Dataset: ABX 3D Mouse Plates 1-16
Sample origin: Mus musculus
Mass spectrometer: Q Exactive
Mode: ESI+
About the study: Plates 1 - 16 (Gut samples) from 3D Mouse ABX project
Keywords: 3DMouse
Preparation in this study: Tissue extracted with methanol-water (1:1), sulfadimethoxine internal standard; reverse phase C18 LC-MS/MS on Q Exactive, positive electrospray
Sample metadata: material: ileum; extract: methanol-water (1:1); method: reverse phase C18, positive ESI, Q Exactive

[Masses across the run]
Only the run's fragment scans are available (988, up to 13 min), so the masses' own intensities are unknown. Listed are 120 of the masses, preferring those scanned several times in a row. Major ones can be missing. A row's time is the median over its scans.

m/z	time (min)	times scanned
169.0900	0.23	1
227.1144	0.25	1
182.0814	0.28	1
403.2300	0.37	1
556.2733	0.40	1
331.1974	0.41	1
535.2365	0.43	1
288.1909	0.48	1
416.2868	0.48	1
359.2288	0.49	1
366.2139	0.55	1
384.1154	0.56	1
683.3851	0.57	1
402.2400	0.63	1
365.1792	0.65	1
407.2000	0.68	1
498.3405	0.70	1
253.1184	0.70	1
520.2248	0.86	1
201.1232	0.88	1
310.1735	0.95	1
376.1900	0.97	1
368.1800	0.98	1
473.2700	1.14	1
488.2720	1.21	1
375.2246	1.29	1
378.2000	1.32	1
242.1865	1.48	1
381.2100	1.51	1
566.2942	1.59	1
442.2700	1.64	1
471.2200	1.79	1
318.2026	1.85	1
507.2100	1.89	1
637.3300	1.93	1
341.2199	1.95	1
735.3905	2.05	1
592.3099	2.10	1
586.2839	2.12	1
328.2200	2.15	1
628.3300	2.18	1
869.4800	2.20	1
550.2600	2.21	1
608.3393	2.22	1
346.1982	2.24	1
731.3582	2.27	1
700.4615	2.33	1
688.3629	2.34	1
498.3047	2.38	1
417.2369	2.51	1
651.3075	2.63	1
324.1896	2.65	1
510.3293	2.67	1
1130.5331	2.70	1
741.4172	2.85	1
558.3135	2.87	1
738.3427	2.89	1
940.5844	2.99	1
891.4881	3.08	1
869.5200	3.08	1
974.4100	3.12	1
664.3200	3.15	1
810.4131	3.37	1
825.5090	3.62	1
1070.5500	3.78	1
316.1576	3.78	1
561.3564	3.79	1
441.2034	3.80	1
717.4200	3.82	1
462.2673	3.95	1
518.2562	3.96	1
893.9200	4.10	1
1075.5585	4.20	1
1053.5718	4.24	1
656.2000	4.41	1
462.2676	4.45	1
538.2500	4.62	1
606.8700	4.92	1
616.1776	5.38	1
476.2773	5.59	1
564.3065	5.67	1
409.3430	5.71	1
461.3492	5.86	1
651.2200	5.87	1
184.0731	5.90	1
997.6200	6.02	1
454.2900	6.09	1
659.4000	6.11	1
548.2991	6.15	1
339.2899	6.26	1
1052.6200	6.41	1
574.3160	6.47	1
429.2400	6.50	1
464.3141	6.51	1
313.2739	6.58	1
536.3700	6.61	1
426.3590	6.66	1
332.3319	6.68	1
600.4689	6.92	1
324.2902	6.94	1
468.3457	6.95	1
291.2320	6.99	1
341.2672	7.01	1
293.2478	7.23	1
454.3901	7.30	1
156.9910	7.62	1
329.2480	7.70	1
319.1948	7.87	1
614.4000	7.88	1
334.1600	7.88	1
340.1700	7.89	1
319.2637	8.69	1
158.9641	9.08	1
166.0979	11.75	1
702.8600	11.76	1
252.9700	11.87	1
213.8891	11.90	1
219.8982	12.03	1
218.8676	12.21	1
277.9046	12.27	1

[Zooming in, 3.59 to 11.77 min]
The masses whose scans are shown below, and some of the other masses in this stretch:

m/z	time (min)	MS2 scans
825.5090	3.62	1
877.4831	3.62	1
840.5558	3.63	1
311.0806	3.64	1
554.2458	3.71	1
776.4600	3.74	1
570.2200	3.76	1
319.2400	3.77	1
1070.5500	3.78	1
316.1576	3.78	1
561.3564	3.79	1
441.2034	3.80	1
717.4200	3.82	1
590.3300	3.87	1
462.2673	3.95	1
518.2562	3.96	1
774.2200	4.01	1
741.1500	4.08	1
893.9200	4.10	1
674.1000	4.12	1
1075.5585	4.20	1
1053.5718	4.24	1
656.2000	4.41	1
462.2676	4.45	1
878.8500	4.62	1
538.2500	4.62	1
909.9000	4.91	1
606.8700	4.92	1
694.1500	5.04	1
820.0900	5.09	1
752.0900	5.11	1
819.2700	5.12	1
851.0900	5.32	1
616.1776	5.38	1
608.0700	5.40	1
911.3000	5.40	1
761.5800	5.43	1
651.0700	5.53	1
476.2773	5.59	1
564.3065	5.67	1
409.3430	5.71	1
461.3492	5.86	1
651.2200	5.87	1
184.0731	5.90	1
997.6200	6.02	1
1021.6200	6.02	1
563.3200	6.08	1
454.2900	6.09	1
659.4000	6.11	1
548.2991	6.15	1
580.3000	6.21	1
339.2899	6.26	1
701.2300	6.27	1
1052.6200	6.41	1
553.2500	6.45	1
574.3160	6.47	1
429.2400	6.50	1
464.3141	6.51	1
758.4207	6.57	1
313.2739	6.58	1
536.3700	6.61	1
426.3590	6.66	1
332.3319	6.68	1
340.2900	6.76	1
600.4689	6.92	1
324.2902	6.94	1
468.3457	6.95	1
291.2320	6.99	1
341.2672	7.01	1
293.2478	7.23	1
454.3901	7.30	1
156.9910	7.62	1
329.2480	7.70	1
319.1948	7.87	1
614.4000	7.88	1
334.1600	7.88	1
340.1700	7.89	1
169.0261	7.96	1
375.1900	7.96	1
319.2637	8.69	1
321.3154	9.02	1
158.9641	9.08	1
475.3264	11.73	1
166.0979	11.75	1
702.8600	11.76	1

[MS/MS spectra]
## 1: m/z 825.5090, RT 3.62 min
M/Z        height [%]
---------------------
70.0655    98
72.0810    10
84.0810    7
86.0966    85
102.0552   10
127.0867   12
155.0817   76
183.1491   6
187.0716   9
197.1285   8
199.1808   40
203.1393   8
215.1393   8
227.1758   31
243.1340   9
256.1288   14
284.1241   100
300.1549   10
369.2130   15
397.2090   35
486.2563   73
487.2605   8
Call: Best ion formula, uncertain: C39H69N8O11+. (p = 0.77).
Peak formulas, by exact mass:
70.0655 C4H8N+
72.0810 C4H10N+
84.0810 C5H10N+
86.0966 C5H12N+
102.0552 C4H8NO2+
127.0867 C6H11N2O+
155.0817 C7H11N2O2+
183.1491 C10H19N2O+
187.0716 C7H11N2O4+
197.1285 C10H17N2O2+
199.1808 C11H23N2O+
203.1393 C9H19N2O3+
215.1393 C10H19N2O3+
227.1758 C12H23N2O2+
243.1340 C11H19N2O4+
256.1288 C11H18N3O4+
284.1241 C12H18N3O5+
486.2563 C21H36N5O8+

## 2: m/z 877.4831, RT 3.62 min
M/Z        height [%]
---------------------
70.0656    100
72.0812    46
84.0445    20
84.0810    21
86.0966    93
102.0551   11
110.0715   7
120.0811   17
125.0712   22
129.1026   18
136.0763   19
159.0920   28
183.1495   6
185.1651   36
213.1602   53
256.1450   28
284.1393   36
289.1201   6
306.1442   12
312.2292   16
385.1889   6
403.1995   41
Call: Likely Spinorphin, CC(C)CC(N)C(=O)NC(C(=O)NC(C(=O)NC(Cc1ccc(O)cc1)C(=O)N1CCCC1C(=O)NC(Cc1c[nH]c2ccccc12)C(=O)NC(C(=O)O)C(C)O)C(C)C)C(C)C or a close isomer (C45H64N8O10, [M+H]+). (p = 0.70). Likely class: Polypeptides.
Peak formulas, by exact mass:
70.0656 C4H8N+
72.0812 C4H10N+
84.0445 C4H6NO+
84.0810 C5H10N+
86.0966 C5H12N+
102.0551 C4H8NO2+
110.0715 C5H8N3+
120.0811 C8H10N+
125.0712 C6H9N2O+
136.0763 C8H10NO+
159.0920 C10H11N2+
183.1495 C10H19N2O+
185.1651 C10H21N2O+
213.1602 C11H21N2O2+
256.1450 C15H18N3O+
284.1393 C16H18N3O2+
312.2292 C16H30N3O3+

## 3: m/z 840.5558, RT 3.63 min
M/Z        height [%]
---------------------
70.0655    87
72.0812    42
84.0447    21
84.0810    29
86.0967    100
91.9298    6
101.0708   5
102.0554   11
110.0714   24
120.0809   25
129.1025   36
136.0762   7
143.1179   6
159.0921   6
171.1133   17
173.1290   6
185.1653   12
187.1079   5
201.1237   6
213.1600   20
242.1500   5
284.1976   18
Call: C40H74N9O10+; most likely C40H73N9O10 as [M+H]+. No structure assigned. (p = 0.78).
Peak formulas, by exact mass:
70.0655 C4H8N+
72.0812 C4H10N+
84.0447 C4H6NO+
84.0810 C5H10N+
86.0967 C5H12N+
101.0708 C4H9N2O+
102.0554 C4H8NO2+
110.0714 C5H8N3+
120.0809 C8H10N+
136.0762 C8H10NO+
143.1179 C7H15N2O+
159.0921 C10H11N2+
171.1133 C8H15N2O2+
173.1290 C8H17N2O2+
185.1653 C10H21N2O+
187.1079 C8H15N2O3+
201.1237 C9H17N2O3+
213.1600 C11H21N2O2+
242.1500 C11H20N3O3+
284.1976 C14H26N3O3+

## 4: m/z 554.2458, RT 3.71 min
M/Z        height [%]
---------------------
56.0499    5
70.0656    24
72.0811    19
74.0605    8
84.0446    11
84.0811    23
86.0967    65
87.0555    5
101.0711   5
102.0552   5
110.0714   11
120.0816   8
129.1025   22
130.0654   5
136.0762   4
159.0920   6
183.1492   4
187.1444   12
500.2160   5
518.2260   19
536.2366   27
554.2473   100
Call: Mass differences fit H2O to 536.2366, 2 H2O to 518.2260. By mass alone: 159.0920 C10H11N2+, 136.0762 C8H10NO+, 130.0654 C9H8N+, 120.0816 C8H10N+, 110.0714 C5H8N3+, 102.0552 C4H8NO2+, 101.0711 C4H9N2O+, 87.0555 C3H7N2O+, 86.0967 C5H12N+, 84.0811 C5H10N+, 84.0446 C4H6NO+, 74.0605 C3H8NO+, 72.0811 C4H10N+, 70.0656 C4H8N+, 56.0499 C3H6N+. Possible markers: 110.0714 (histidine immonium), 86.0967 (leucine or isoleucine immonium), 84.0811 (lysine or pipecolate immonium). Formula candidates: C24H36N5O10+ 0.19. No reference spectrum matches.

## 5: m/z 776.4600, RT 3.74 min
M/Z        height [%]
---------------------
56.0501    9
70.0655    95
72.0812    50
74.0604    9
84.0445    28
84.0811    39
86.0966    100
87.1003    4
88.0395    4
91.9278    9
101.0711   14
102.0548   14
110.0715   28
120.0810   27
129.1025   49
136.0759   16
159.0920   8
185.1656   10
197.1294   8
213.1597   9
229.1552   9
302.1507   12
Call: By mass alone: 159.0920 C10H11N2+, 136.0759 C8H10NO+, 120.0810 C8H10N+, 110.0715 C5H8N3+, 102.0548 C4H8NO2+, 101.0711 C4H9N2O+, 86.0966 C5H12N+, 84.0811 C5H10N+, 84.0445 C4H6NO+, 74.0604 C3H8NO+, 72.0812 C4H10N+, 70.0655 C4H8N+, 56.0501 C3H6N+. Possible markers: 136.0759 (tyrosine immonium), 120.0810 (phenylalanine immonium), 110.0715 (histidine immonium). Formula: undetermined. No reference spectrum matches.

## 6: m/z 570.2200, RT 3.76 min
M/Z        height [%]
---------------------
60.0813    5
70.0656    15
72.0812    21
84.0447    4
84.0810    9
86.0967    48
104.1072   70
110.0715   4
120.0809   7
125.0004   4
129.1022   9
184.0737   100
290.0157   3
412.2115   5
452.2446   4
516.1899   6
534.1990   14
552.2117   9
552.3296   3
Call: Mass differences fit 2 H2O to 534.1990. By mass alone: 120.0809 C8H10N+, 104.1072 C5H14NO+, 86.0967 C5H12N+, 84.0810 C5H10N+, 72.0812 C4H10N+, 70.0656 C4H8N+. Possible markers: 104.1072 (choline), 70.0656 (proline immonium). Formula: undetermined. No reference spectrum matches.

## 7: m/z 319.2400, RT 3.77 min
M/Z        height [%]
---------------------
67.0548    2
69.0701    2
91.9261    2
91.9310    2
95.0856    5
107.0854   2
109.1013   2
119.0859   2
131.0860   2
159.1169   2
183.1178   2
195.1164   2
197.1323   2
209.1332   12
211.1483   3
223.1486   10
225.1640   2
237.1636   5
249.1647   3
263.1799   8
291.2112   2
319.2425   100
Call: By mass alone: 159.1169 C12H15+, 131.0860 C10H11+, 119.0859 C9H11+, 109.1013 C8H13+, 107.0854 C8H11+, 95.0856 C7H11+, 69.0701 C5H9+, 67.0548 C5H7+. Formula: undetermined. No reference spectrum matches.

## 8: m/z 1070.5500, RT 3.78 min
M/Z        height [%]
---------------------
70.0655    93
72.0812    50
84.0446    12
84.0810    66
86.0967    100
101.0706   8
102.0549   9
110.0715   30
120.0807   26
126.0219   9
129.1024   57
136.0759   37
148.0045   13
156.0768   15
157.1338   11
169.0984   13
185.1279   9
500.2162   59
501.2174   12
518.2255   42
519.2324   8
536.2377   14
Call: Best ion formula, uncertain: C48H77N11NaO15+. Another ion of the same compound would help confirm this. (p = 0.72).
Peak formulas, by exact mass:
70.0655 C4H8N+
72.0812 C4H10N+
84.0446 C4H6NO+
84.0810 C5H10N+
86.0967 C5H12N+
101.0706 C4H9N2O+
102.0549 C4H8NO2+
110.0715 C5H8N3+
120.0807 C8H10N+
136.0759 C8H10NO+
156.0768 C6H10N3O2+
157.1338 C8H17N2O+
185.1279 C9H17N2O2+

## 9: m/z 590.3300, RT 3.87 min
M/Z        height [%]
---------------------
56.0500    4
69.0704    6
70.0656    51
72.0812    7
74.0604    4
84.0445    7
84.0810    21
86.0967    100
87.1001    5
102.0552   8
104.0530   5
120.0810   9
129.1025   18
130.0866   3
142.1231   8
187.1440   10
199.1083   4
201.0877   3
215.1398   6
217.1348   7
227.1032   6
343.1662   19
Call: By mass alone: 142.1231 C8H16NO+, 120.0810 C8H10N+, 102.0552 C4H8NO2+, 86.0967 C5H12N+, 84.0810 C5H10N+, 84.0445 C4H6NO+, 72.0812 C4H10N+, 70.0656 C4H8N+, 69.0704 C5H9+. Possible markers: 86.0967 (leucine or isoleucine immonium), 84.0810 (lysine or pipecolate immonium), 70.0656 (proline immonium). Formula: undetermined. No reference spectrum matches.

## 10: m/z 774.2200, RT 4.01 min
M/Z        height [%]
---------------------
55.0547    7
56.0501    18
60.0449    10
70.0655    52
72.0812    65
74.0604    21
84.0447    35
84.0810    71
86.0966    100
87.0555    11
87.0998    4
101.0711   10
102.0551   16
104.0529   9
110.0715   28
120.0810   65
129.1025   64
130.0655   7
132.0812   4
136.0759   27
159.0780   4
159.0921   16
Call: By mass alone: 159.0921 C10H11N2+, 136.0759 C8H10NO+, 130.0655 C9H8N+, 120.0810 C8H10N+, 110.0715 C5H8N3+, 102.0551 C4H8NO2+, 101.0711 C4H9N2O+, 87.0555 C3H7N2O+, 86.0966 C5H12N+, 84.0810 C5H10N+, 84.0447 C4H6NO+, 74.0604 C3H8NO+, 72.0812 C4H10N+, 70.0655 C4H8N+, 60.0449 C2H6NO+, 56.0501 C3H6N+, 55.0547 C4H7+. Possible markers: 159.0921 (tryptophan immonium), 136.0759 (tyrosine immonium), 120.0810 (phenylalanine immonium). Formula: undetermined. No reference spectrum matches.

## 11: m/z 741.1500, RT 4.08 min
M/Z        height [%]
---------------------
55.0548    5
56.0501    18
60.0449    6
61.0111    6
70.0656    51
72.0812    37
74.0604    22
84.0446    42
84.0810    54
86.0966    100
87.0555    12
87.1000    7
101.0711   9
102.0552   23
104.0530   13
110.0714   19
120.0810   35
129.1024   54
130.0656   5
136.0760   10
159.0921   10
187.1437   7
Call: By mass alone: 159.0921 C10H11N2+, 136.0760 C8H10NO+, 120.0810 C8H10N+, 110.0714 C5H8N3+, 102.0552 C4H8NO2+, 101.0711 C4H9N2O+, 87.0555 C3H7N2O+, 86.0966 C5H12N+, 84.0810 C5H10N+, 84.0446 C4H6NO+, 74.0604 C3H8NO+, 72.0812 C4H10N+, 70.0656 C4H8N+, 60.0449 C2H6NO+, 56.0501 C3H6N+. Possible markers: 120.0810 (phenylalanine immonium), 110.0714 (histidine immonium), 86.0966 (leucine or isoleucine immonium). Formula: undetermined. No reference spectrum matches.

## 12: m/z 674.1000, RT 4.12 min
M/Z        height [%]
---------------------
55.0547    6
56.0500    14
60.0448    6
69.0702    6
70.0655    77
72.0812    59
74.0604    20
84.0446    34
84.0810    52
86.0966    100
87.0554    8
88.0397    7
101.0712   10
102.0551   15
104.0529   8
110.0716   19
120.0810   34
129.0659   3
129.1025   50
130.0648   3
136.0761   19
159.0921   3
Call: By mass alone: 136.0761 C8H10NO+, 120.0810 C8H10N+, 110.0716 C5H8N3+, 102.0551 C4H8NO2+, 101.0712 C4H9N2O+, 88.0397 C3H6NO2+, 87.0554 C3H7N2O+, 86.0966 C5H12N+, 84.0810 C5H10N+, 84.0446 C4H6NO+, 74.0604 C3H8NO+, 72.0812 C4H10N+, 70.0655 C4H8N+, 69.0702 C5H9+, 60.0448 C2H6NO+, 56.0500 C3H6N+, 55.0547 C4H7+. Possible markers: 136.0761 (tyrosine immonium), 120.0810 (phenylalanine immonium), 110.0716 (histidine immonium). Formula: undetermined. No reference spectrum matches.

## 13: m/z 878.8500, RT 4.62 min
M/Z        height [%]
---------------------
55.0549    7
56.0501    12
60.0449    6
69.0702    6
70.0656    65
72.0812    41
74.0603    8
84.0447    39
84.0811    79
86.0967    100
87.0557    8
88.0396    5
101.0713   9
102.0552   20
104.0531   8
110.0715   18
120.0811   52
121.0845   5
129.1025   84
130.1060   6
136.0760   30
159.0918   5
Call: By mass alone: 136.0760 C8H10NO+, 120.0811 C8H10N+, 110.0715 C5H8N3+, 102.0552 C4H8NO2+, 101.0713 C4H9N2O+, 88.0396 C3H6NO2+, 87.0557 C3H7N2O+, 86.0967 C5H12N+, 84.0811 C5H10N+, 84.0447 C4H6NO+, 74.0603 C3H8NO+, 72.0812 C4H10N+, 70.0656 C4H8N+, 69.0702 C5H9+, 60.0449 C2H6NO+, 56.0501 C3H6N+, 55.0549 C4H7+. Possible markers: 136.0760 (tyrosine immonium), 120.0811 (phenylalanine immonium), 110.0715 (histidine immonium). Formula: undetermined. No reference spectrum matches.

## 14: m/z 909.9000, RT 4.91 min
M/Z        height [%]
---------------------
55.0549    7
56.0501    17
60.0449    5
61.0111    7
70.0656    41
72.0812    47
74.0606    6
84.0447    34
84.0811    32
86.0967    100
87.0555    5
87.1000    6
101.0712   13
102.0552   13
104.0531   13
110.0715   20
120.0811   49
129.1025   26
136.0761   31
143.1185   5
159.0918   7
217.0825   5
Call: By mass alone: 159.0918 C10H11N2+, 143.1185 C7H15N2O+, 136.0761 C8H10NO+, 120.0811 C8H10N+, 110.0715 C5H8N3+, 102.0552 C4H8NO2+, 101.0712 C4H9N2O+, 87.0555 C3H7N2O+, 86.0967 C5H12N+, 84.0811 C5H10N+, 84.0447 C4H6NO+, 74.0606 C3H8NO+, 72.0812 C4H10N+, 70.0656 C4H8N+, 60.0449 C2H6NO+, 56.0501 C3H6N+, 55.0549 C4H7+. Possible markers: 136.0761 (tyrosine immonium), 120.0811 (phenylalanine immonium), 110.0715 (histidine immonium). Formula: undetermined. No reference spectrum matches.

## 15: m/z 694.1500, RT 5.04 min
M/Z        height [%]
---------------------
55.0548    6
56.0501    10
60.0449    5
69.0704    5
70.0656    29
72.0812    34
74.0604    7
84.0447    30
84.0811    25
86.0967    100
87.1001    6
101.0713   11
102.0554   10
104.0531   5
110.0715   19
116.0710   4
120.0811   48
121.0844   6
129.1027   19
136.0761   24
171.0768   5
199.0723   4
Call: By mass alone: 171.0768 C7H11N2O3+, 136.0761 C8H10NO+, 120.0811 C8H10N+, 110.0715 C5H8N3+, 102.0554 C4H8NO2+, 101.0713 C4H9N2O+, 86.0967 C5H12N+, 84.0811 C5H10N+, 84.0447 C4H6NO+, 74.0604 C3H8NO+, 72.0812 C4H10N+, 70.0656 C4H8N+, 60.0449 C2H6NO+, 56.0501 C3H6N+, 55.0548 C4H7+. Possible markers: 136.0761 (tyrosine immonium), 120.0811 (phenylalanine immonium), 110.0715 (histidine immonium). Formula: undetermined. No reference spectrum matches.

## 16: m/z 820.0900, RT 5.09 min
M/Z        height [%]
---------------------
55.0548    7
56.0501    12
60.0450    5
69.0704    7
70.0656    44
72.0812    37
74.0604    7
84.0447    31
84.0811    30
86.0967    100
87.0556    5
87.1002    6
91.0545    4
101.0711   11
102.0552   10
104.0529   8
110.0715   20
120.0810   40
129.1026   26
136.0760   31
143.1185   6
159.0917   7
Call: By mass alone: 159.0917 C10H11N2+, 143.1185 C7H15N2O+, 136.0760 C8H10NO+, 120.0810 C8H10N+, 110.0715 C5H8N3+, 102.0552 C4H8NO2+, 101.0711 C4H9N2O+, 86.0967 C5H12N+, 84.0811 C5H10N+, 84.0447 C4H6NO+, 74.0604 C3H8NO+, 72.0812 C4H10N+, 70.0656 C4H8N+, 69.0704 C5H9+, 56.0501 C3H6N+, 55.0548 C4H7+. Possible markers: 136.0760 (tyrosine immonium), 120.0810 (phenylalanine immonium), 110.0715 (histidine immonium). Formula: undetermined. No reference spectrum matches.

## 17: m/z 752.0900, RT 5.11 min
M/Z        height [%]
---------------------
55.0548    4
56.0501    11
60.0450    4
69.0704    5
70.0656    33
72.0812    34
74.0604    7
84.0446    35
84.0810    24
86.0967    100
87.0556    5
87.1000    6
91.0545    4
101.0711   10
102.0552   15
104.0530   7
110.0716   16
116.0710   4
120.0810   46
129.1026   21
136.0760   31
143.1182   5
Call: By mass alone: 136.0760 C8H10NO+, 120.0810 C8H10N+, 110.0716 C5H8N3+, 102.0552 C4H8NO2+, 101.0711 C4H9N2O+, 86.0967 C5H12N+, 84.0810 C5H10N+, 84.0446 C4H6NO+, 74.0604 C3H8NO+, 72.0812 C4H10N+, 70.0656 C4H8N+, 56.0501 C3H6N+. Possible markers: 136.0760 (tyrosine immonium), 120.0810 (phenylalanine immonium), 110.0716 (histidine immonium). Formula: undetermined. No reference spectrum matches.

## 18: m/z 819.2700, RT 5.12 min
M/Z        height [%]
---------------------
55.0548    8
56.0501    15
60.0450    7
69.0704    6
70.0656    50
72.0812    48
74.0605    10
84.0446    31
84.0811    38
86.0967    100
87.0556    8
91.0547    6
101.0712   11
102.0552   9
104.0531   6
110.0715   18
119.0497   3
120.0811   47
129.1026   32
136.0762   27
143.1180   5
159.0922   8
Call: By mass alone: 159.0922 C10H11N2+, 136.0762 C8H10NO+, 120.0811 C8H10N+, 110.0715 C5H8N3+, 102.0552 C4H8NO2+, 101.0712 C4H9N2O+, 91.0547 C7H7+, 87.0556 C3H7N2O+, 86.0967 C5H12N+, 84.0811 C5H10N+, 84.0446 C4H6NO+, 74.0605 C3H8NO+, 72.0812 C4H10N+, 70.0656 C4H8N+, 69.0704 C5H9+, 60.0450 C2H6NO+, 56.0501 C3H6N+, 55.0548 C4H7+. Possible markers: 136.0762 (tyrosine immonium), 120.0811 (phenylalanine immonium), 110.0715 (histidine immonium). Formula: undetermined. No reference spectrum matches.

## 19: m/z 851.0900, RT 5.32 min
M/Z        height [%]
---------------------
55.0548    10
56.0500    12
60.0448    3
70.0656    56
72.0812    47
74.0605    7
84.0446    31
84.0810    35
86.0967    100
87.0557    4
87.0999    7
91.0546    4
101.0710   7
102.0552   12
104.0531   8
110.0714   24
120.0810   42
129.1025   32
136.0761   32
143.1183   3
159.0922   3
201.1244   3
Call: By mass alone: 136.0761 C8H10NO+, 120.0810 C8H10N+, 110.0714 C5H8N3+, 102.0552 C4H8NO2+, 101.0710 C4H9N2O+, 86.0967 C5H12N+, 84.0810 C5H10N+, 84.0446 C4H6NO+, 74.0605 C3H8NO+, 72.0812 C4H10N+, 70.0656 C4H8N+, 56.0500 C3H6N+, 55.0548 C4H7+. Possible markers: 136.0761 (tyrosine immonium), 120.0810 (phenylalanine immonium), 110.0714 (histidine immonium). Formula: undetermined. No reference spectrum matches.

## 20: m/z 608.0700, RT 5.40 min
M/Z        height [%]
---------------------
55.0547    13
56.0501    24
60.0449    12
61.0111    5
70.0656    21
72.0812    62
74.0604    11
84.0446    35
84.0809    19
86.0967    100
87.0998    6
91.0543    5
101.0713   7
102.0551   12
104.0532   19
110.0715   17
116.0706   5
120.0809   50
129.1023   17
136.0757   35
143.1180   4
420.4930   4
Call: By mass alone: 136.0757 C8H10NO+, 120.0809 C8H10N+, 116.0706 C5H10NO2+, 110.0715 C5H8N3+, 102.0551 C4H8NO2+, 101.0713 C4H9N2O+, 86.0967 C5H12N+, 84.0809 C5H10N+, 84.0446 C4H6NO+, 74.0604 C3H8NO+, 72.0812 C4H10N+, 70.0656 C4H8N+, 60.0449 C2H6NO+, 56.0501 C3H6N+, 55.0547 C4H7+. Possible markers: 136.0757 (tyrosine immonium), 120.0809 (phenylalanine immonium), 110.0715 (histidine immonium). Formula: undetermined. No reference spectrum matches.

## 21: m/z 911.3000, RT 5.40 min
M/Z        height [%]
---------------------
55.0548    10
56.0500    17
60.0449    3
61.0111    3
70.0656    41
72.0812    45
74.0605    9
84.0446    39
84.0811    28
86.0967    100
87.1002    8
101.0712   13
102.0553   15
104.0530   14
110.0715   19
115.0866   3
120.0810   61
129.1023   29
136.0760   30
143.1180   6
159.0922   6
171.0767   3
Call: By mass alone: 159.0922 C10H11N2+, 143.1180 C7H15N2O+, 136.0760 C8H10NO+, 120.0810 C8H10N+, 110.0715 C5H8N3+, 102.0553 C4H8NO2+, 101.0712 C4H9N2O+, 86.0967 C5H12N+, 84.0811 C5H10N+, 84.0446 C4H6NO+, 74.0605 C3H8NO+, 72.0812 C4H10N+, 70.0656 C4H8N+, 56.0500 C3H6N+, 55.0548 C4H7+. Possible markers: 136.0760 (tyrosine immonium), 120.0810 (phenylalanine immonium), 110.0715 (histidine immonium). Formula: undetermined. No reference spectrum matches.

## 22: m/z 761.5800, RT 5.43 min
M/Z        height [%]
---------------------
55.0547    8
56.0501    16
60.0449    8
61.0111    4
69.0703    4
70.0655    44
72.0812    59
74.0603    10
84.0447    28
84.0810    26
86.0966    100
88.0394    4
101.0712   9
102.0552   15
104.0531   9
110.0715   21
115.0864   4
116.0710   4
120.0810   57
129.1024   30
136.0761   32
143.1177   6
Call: By mass alone: 136.0761 C8H10NO+, 120.0810 C8H10N+, 110.0715 C5H8N3+, 102.0552 C4H8NO2+, 101.0712 C4H9N2O+, 86.0966 C5H12N+, 84.0810 C5H10N+, 84.0447 C4H6NO+, 74.0603 C3H8NO+, 72.0812 C4H10N+, 70.0655 C4H8N+, 60.0449 C2H6NO+, 56.0501 C3H6N+, 55.0547 C4H7+. Possible markers: 136.0761 (tyrosine immonium), 120.0810 (phenylalanine immonium), 110.0715 (histidine immonium). Formula: undetermined. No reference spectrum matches.

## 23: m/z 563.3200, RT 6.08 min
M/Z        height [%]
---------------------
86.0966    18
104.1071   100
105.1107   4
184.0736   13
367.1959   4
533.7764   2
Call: By mass alone: 104.1071 C5H14NO+, 86.0966 C5H12N+. Possible markers: 104.1071 (choline). Formula: undetermined. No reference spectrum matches.

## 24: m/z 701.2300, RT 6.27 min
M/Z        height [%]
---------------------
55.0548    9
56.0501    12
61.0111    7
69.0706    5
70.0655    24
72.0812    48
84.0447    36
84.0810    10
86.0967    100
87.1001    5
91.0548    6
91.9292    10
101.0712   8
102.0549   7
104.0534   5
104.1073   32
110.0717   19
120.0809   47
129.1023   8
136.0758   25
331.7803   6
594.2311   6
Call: By mass alone: 136.0758 C8H10NO+, 120.0809 C8H10N+, 110.0717 C5H8N3+, 104.1073 C5H14NO+, 102.0549 C4H8NO2+, 101.0712 C4H9N2O+, 91.0548 C7H7+, 86.0967 C5H12N+, 84.0810 C5H10N+, 84.0447 C4H6NO+, 72.0812 C4H10N+, 70.0655 C4H8N+, 69.0706 C5H9+, 56.0501 C3H6N+, 55.0548 C4H7+. Possible markers: 136.0758 (tyrosine immonium), 120.0809 (phenylalanine immonium), 110.0717 (histidine immonium). Formula: undetermined. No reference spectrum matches.

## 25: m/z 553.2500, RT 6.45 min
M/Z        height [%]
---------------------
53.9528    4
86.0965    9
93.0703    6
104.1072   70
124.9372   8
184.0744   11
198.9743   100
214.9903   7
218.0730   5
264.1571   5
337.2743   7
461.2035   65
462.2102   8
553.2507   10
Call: By mass alone: 104.1072 C5H14NO+, 93.0703 C7H9+, 86.0965 C5H12N+. Possible markers: 104.1072 (choline). Formula: undetermined. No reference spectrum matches.

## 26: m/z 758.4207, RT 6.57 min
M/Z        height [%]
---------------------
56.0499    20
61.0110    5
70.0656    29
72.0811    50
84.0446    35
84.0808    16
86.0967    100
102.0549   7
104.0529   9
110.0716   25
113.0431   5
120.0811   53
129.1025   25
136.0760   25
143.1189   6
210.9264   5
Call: By mass alone: 143.1189 C7H15N2O+, 136.0760 C8H10NO+, 120.0811 C8H10N+, 110.0716 C5H8N3+, 102.0549 C4H8NO2+, 86.0967 C5H12N+, 84.0808 C5H10N+, 84.0446 C4H6NO+, 72.0811 C4H10N+, 70.0656 C4H8N+, 56.0499 C3H6N+. Possible markers: 136.0760 (tyrosine immonium), 120.0811 (phenylalanine immonium), 110.0716 (histidine immonium). Formula candidates: C44H60N3O6S+ 0.09. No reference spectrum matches.

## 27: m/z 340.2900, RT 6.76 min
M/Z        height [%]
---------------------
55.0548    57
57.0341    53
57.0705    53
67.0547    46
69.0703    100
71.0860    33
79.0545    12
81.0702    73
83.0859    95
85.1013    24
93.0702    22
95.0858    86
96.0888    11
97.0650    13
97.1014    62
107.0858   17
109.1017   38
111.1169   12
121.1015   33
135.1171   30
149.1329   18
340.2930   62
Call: By mass alone: 135.1171 C10H15+, 121.1015 C9H13+, 111.1169 C8H15+, 109.1017 C8H13+, 107.0858 C8H11+, 97.1014 C7H13+, 97.0650 C6H9O+, 95.0858 C7H11+, 93.0702 C7H9+, 85.1013 C6H13+, 83.0859 C6H11+, 81.0702 C6H9+, 79.0545 C6H7+, 71.0860 C5H11+, 69.0703 C5H9+, 67.0547 C5H7+, 57.0705 C4H9+, 57.0341 C3H5O+, 55.0548 C4H7+. Formula: undetermined. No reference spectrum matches.

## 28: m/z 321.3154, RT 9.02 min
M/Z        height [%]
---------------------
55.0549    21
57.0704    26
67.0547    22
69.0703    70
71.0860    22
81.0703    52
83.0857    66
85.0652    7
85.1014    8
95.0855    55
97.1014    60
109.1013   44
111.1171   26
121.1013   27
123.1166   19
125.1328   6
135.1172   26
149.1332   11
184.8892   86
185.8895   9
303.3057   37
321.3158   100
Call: The ion is C22H41O+. (p = 1.00).
Peak formulas, by exact mass:
55.0549 C4H7+
57.0704 C4H9+
67.0547 C5H7+
69.0703 C5H9+
71.0860 C5H11+
81.0703 C6H9+
83.0857 C6H11+
85.0652 C5H9O+
85.1014 C6H13+
95.0855 C7H11+
97.1014 C7H13+
109.1013 C8H13+
111.1171 C8H15+
121.1013 C9H13+
123.1166 C9H15+ (C13H26O lost)
125.1328 C9H17+ (C13H24O lost)
135.1172 C10H15+ (C12H26O lost)
149.1332 C11H17+ (C11H24O lost)
303.3057 C22H39+ (H2O lost)
321.3158 C22H41O+ (precursor)

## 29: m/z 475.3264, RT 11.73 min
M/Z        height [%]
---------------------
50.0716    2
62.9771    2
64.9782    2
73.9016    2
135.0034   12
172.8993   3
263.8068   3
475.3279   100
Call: The ion is C24H44N4NaO4+. Another ion of the same compound would help confirm this.

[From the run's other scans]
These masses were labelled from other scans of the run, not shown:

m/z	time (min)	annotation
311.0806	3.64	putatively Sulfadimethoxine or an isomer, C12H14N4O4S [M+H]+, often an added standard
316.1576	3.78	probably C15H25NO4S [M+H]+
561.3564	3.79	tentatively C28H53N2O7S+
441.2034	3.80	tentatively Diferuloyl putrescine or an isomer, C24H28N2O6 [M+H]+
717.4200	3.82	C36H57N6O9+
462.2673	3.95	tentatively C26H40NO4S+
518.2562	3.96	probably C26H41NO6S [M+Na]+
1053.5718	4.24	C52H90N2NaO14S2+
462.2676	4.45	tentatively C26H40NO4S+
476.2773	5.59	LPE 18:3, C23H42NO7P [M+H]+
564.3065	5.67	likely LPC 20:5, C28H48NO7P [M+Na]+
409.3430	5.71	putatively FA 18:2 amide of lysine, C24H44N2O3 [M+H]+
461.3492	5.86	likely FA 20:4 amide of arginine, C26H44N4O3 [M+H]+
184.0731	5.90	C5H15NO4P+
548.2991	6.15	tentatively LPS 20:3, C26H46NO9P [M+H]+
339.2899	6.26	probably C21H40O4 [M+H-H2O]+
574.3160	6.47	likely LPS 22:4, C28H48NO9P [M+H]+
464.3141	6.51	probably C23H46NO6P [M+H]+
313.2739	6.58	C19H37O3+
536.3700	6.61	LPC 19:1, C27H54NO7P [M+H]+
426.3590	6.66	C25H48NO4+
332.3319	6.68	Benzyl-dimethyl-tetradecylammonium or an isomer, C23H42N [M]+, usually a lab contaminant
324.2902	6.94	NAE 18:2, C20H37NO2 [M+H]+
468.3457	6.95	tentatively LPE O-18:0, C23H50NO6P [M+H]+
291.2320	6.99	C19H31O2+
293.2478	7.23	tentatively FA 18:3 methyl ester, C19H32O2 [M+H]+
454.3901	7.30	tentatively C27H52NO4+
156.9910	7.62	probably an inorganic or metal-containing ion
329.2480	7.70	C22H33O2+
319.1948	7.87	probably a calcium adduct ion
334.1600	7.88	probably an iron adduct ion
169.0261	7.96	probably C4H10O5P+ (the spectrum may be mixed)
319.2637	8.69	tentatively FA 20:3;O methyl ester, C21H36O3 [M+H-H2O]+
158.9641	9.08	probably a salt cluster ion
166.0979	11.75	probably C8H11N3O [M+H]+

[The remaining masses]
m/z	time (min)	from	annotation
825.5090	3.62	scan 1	tentatively C39H69N8O11+
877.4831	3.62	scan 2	likely Spinorphin or an isomer, C45H64N8O10 [M+H]+
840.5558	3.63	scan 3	probably C40H73N9O10 [M+H]+
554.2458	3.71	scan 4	unlabelled
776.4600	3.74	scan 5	unlabelled
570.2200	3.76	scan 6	unlabelled
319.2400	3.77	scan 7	unlabelled
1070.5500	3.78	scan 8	tentatively C48H77N11NaO15+
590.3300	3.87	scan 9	unlabelled
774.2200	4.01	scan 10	unlabelled
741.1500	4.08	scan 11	unlabelled
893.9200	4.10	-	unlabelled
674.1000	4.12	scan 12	unlabelled
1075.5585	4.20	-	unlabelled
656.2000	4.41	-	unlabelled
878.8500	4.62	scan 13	unlabelled
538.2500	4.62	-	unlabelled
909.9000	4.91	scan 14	unlabelled
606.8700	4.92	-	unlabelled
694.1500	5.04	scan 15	unlabelled
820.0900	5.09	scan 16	unlabelled
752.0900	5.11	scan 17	unlabelled
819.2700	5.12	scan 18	unlabelled
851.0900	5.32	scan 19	unlabelled
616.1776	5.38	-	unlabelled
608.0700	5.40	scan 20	unlabelled
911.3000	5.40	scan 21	unlabelled
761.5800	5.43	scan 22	unlabelled
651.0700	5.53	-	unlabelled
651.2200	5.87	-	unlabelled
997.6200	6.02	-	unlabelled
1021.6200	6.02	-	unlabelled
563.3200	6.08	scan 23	unlabelled
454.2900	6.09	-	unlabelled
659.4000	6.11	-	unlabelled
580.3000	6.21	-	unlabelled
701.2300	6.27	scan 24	unlabelled
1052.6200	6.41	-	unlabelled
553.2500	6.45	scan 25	unlabelled
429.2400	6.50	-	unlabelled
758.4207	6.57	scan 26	unlabelled
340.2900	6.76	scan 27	unlabelled
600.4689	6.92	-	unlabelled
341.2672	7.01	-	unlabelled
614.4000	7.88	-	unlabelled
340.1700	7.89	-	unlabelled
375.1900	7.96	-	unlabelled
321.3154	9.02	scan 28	C22H41O+
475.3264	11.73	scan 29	probably C24H44N4NaO4+
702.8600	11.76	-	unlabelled